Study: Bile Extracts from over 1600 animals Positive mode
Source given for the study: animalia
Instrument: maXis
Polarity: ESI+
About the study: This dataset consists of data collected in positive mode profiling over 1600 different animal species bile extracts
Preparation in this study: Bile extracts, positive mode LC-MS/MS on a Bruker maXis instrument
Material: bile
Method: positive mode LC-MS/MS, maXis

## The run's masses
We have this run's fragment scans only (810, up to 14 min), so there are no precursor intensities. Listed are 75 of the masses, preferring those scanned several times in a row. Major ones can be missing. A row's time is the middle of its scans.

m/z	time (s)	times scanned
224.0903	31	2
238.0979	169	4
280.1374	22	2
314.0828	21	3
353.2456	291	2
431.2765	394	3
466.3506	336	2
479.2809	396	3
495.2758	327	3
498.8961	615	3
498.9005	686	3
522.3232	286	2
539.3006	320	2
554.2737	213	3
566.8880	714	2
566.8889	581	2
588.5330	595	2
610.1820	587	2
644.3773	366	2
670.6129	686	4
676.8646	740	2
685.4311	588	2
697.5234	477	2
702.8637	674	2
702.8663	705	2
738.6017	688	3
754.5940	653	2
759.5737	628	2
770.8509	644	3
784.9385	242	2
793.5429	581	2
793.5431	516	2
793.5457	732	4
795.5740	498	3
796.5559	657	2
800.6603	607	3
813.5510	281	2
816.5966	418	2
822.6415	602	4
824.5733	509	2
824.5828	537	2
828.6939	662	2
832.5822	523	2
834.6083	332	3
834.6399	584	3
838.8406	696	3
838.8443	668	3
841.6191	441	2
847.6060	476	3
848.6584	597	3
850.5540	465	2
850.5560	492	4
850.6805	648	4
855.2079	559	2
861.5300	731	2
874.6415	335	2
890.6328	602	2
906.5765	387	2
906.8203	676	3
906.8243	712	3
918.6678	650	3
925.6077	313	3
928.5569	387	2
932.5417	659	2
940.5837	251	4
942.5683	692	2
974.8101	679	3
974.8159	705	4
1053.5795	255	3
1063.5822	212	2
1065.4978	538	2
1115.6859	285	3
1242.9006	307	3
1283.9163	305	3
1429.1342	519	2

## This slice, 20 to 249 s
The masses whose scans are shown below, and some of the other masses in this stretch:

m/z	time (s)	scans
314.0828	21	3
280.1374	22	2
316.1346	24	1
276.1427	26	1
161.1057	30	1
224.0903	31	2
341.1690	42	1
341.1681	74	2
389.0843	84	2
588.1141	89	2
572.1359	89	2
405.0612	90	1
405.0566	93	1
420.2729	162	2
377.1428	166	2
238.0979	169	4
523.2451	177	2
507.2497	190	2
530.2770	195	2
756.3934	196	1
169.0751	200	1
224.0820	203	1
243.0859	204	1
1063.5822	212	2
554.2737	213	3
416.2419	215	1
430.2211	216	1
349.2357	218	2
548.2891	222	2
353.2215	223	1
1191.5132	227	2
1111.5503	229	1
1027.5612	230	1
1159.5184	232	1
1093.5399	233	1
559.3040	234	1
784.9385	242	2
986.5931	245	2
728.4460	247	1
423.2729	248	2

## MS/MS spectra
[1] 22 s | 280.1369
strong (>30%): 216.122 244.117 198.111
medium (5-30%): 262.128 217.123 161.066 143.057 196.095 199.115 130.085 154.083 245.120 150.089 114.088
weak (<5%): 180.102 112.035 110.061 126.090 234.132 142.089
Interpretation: Likely formula C11H21NO7 ([M+H]+, ion C11H22NO7+). Estimated probability 0.97.
Possible structures for C11H21NO7 [M+H]+ (probability):
CC(C)C(NCC(=O)C(O)C(O)C(O)CO)C(=O)O: 22%
N-(1-Deoxy-1-fructosyl)valine, CC(C)C(NCC1(O)OC(CO)C(O)C1O)C(=O)O: 20%
N-(1-deoxy-fructopyranos-1-yl)-valine betaine, CC(C)C(NCC1(O)OCC(O)C(O)C1O)C(=O)O: 19%
CC(C)C(NC(C=O)C(O)C(O)C(O)CO)C(=O)O: 8%
none of these: 31%
Assigned peaks:
m/z 130.085 C6H12NO2+
m/z 150.089 C9H12NO+
m/z 180.102 C10H14NO2+
m/z 196.095 C10H14NO3+
m/z 198.111 C10H16NO3+
m/z 216.122 C10H18NO4+
m/z 244.117 C11H18NO5+
m/z 262.128 C11H20NO6+

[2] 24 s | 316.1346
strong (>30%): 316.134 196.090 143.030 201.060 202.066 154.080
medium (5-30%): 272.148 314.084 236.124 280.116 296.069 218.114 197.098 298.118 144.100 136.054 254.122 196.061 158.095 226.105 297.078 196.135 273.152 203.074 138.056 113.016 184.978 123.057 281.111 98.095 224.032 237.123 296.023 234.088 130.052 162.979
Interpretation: Likely formula C12H23NO7 ([M+Na]+, ion C12H23NNaO7+). Estimated probability 0.93.
Possible structures for C12H23NO7 [M+Na]+ (probability):
CC(C)CC(NC(C=O)C(O)C(O)C(O)CO)C(=O)O: 9%
CCC(C)C(NC(C=O)C(O)C(O)C(O)CO)C(=O)O (in silico): 8%
none of these: 83%
Assigned peaks:
m/z 98.095 C6H12N+
m/z 143.030 C4H8NaO4+
m/z 144.100 C7H14NO2+
m/z 158.095 C11H12N+
m/z 196.061 C9H10NO4+
m/z 202.066 C6H13NNaO5+
m/z 236.124 C11H19NNaO3+
m/z 254.122 C9H20NO7+
m/z 272.148 C11H23NNaO5+
m/z 316.134 precursor

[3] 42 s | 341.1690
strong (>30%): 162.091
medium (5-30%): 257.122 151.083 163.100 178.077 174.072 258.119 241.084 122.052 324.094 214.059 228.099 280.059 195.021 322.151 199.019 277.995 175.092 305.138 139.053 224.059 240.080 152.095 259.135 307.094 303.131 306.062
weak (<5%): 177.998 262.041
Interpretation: Ranked ion formulas (unconfirmed): C16H25N2O6+ 0.10.

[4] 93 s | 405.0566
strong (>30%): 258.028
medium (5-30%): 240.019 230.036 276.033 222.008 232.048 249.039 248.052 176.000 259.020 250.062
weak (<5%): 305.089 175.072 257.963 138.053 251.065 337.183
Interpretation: Ranked ion formulas (unconfirmed): C18H17N2O5S2+ 0.14.

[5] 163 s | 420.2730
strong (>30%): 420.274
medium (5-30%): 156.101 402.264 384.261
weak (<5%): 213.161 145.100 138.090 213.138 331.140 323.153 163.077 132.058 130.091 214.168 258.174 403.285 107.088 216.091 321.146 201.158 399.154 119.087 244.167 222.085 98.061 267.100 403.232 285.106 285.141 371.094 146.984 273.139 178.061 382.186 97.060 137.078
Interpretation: Tentative composition C24H38NO5+.

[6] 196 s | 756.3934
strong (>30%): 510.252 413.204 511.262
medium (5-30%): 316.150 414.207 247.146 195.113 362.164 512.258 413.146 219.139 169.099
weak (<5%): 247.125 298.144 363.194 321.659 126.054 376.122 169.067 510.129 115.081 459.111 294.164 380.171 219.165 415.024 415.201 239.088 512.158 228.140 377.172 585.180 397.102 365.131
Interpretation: Unknown.

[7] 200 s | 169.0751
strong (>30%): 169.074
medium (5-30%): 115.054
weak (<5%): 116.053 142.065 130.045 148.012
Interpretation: Likely formula C11H8N2 ([M+H]+, ion C11H9N2+). Estimated probability 0.98.
Assigned peaks:
m/z 115.054 C9H7+
m/z 142.065 C10H8N+
m/z 169.074 precursor

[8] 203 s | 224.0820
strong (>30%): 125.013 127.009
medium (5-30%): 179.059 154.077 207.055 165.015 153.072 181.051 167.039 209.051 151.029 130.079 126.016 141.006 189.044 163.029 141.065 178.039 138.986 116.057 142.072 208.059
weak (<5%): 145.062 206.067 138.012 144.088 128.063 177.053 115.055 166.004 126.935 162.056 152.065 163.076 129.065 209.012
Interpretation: The ion is C12H15ClNO+. This scan alone may not settle the call. Estimated probability 0.97.
Assigned peaks:
m/z 115.055 C9H7+
m/z 125.013 C7H6Cl+
m/z 145.062 C10H9O+
m/z 151.029 C9H8Cl+
m/z 163.029 C10H8Cl+
m/z 179.059 C11H12Cl+
m/z 207.055 C12H12ClO+

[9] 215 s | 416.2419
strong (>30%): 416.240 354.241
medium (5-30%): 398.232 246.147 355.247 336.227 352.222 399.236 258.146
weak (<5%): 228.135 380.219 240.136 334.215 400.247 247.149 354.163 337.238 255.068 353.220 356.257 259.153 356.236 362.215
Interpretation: Tentative composition C24H34NO5+. Estimated probability 0.76.
Assigned peaks:
m/z 228.135 C15H18NO+
m/z 240.136 C16H18NO+
m/z 246.147 C15H20NO2+
m/z 258.146 C16H20NO2+
m/z 334.215 C23H28NO+
m/z 354.241 C23H32NO2+
m/z 380.219 C24H30NO3+
m/z 398.232 C24H32NO4+
m/z 416.240 precursor

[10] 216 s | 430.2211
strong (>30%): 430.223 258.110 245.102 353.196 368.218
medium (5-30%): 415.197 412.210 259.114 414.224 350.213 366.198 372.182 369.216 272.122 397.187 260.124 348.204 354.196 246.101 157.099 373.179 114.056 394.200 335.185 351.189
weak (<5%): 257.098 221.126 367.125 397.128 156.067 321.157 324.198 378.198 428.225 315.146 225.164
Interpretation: Precursor loses H2O to 412.210. Low-mass fragments fit 114.056 C5H8NO2+.

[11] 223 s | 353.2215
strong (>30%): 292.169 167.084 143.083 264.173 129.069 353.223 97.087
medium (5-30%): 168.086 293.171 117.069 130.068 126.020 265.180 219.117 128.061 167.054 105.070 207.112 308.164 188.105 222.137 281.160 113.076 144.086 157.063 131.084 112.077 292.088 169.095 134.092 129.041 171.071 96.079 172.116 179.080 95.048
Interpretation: The ion is C22H29N2O2+. Estimated probability 0.93.
Assigned peaks:
m/z 95.048 C6H7O+
m/z 96.079 C6H10N+
m/z 105.070 C8H9+
m/z 117.069 C9H9+
m/z 129.069 C10H9+
m/z 131.084 C10H11+
m/z 157.063 C11H9O+
m/z 167.084 C13H11+
m/z 169.095 C8H13N2O2+
m/z 179.080 C9H11N2O2+
m/z 188.105 C12H14NO+
m/z 207.112 C11H15N2O2+
m/z 219.117 C17H15+
m/z 264.173 C19H22N+
m/z 292.169 C20H22NO+
m/z 308.164 C20H22NO2+
m/z 353.223 precursor

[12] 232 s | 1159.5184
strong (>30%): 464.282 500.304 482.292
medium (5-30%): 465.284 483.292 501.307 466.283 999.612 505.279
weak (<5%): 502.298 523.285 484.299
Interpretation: Level 2: C26H45NO9S2 | [2M+H]+ | CC(CCC(=O)NCCS(=O)(=O)O)C1CCC2C3CCC4CC(OS(=O)(=O)O)CCC4(C)C3CC(O)C12C

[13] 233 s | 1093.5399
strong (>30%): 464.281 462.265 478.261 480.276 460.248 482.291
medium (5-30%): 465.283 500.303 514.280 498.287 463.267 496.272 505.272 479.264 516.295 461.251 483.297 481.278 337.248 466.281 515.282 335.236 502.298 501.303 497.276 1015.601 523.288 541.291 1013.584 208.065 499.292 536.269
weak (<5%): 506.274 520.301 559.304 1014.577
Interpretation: Tentative composition C54H90KN2O14S2+. Another ion of the same compound would help confirm this. Estimated probability 0.56.
Assigned peaks:
m/z 1013.584 C54H90KN2O11S+

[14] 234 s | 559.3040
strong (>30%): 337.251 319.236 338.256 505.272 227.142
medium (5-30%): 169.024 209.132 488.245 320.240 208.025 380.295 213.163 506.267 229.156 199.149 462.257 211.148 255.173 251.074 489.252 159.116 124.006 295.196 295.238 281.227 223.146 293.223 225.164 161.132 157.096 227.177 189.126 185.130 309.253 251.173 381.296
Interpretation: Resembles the [M+H]+ spectrum of a known compound (CC(CCC(=O)NC(CS(=O)(=O)O)C(=O)O)C1CCC2C3C(O)CC4CC(O)CCC4(C)C3CC(O)C12C, m/z 560.2888); the precursor differs by +HN -O. Ion C27H47N2O8S+, neutral C27H46N2O8S. The link is tentative.
Assigned peaks:
m/z 124.006 C2H6NO3S+
m/z 157.096 C7H13N2O2+
m/z 159.116 C12H15+
m/z 161.132 C12H17+
m/z 169.024 C6H5N2O4+
m/z 185.130 C14H17+
m/z 199.149 C12H23S+
m/z 211.148 C16H19+
m/z 213.163 C16H21+
m/z 227.142 C16H19O+
m/z 227.177 C17H23+
m/z 255.173 C18H23O+
m/z 319.236 C19H31N2O2+
m/z 505.272 C27H41N2O5S+

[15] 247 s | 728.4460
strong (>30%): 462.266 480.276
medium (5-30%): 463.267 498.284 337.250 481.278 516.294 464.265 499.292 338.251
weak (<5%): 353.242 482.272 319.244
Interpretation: Ranked ion formulas (unconfirmed): C38H67NO10P+ 0.25.

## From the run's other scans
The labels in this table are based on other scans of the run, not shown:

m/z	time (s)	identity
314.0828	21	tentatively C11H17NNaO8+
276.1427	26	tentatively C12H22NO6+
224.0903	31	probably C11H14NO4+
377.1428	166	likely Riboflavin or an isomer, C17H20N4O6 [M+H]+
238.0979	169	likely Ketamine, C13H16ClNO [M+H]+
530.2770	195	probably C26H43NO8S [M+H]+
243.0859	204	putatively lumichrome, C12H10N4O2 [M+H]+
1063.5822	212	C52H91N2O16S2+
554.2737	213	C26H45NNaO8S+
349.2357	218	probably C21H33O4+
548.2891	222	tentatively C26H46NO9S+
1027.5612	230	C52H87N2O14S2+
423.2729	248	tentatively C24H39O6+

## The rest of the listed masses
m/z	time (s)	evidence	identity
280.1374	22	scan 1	probably C11H21NO7 [M+H]+
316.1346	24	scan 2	probably C12H23NO7 [M+Na]+
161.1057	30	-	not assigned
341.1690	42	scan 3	not assigned
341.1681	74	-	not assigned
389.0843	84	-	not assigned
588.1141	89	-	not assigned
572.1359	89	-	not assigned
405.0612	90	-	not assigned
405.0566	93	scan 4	not assigned
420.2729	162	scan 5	tentatively C24H38NO5+
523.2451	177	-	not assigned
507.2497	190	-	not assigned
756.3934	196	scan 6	not assigned
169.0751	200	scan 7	probably C11H8N2 [M+H]+
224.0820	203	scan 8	probably C12H15ClNO+
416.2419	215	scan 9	tentatively C24H34NO5+
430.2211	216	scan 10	not assigned
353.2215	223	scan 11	C22H29N2O2+
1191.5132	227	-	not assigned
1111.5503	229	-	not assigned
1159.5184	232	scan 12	putatively CC(CCC(=O)NCCS(=O)(=O)O)C1CCC2C3CCC4CC(OS(=O)(=O)O)CCC4(C)C3CC(O)C12C, C26H45NO9S2 [2M+H]+
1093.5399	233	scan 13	tentatively C54H90KN2O14S2+
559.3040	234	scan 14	probably C27H46N2O8S [M+H]+
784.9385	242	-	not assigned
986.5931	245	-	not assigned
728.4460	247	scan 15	not assigned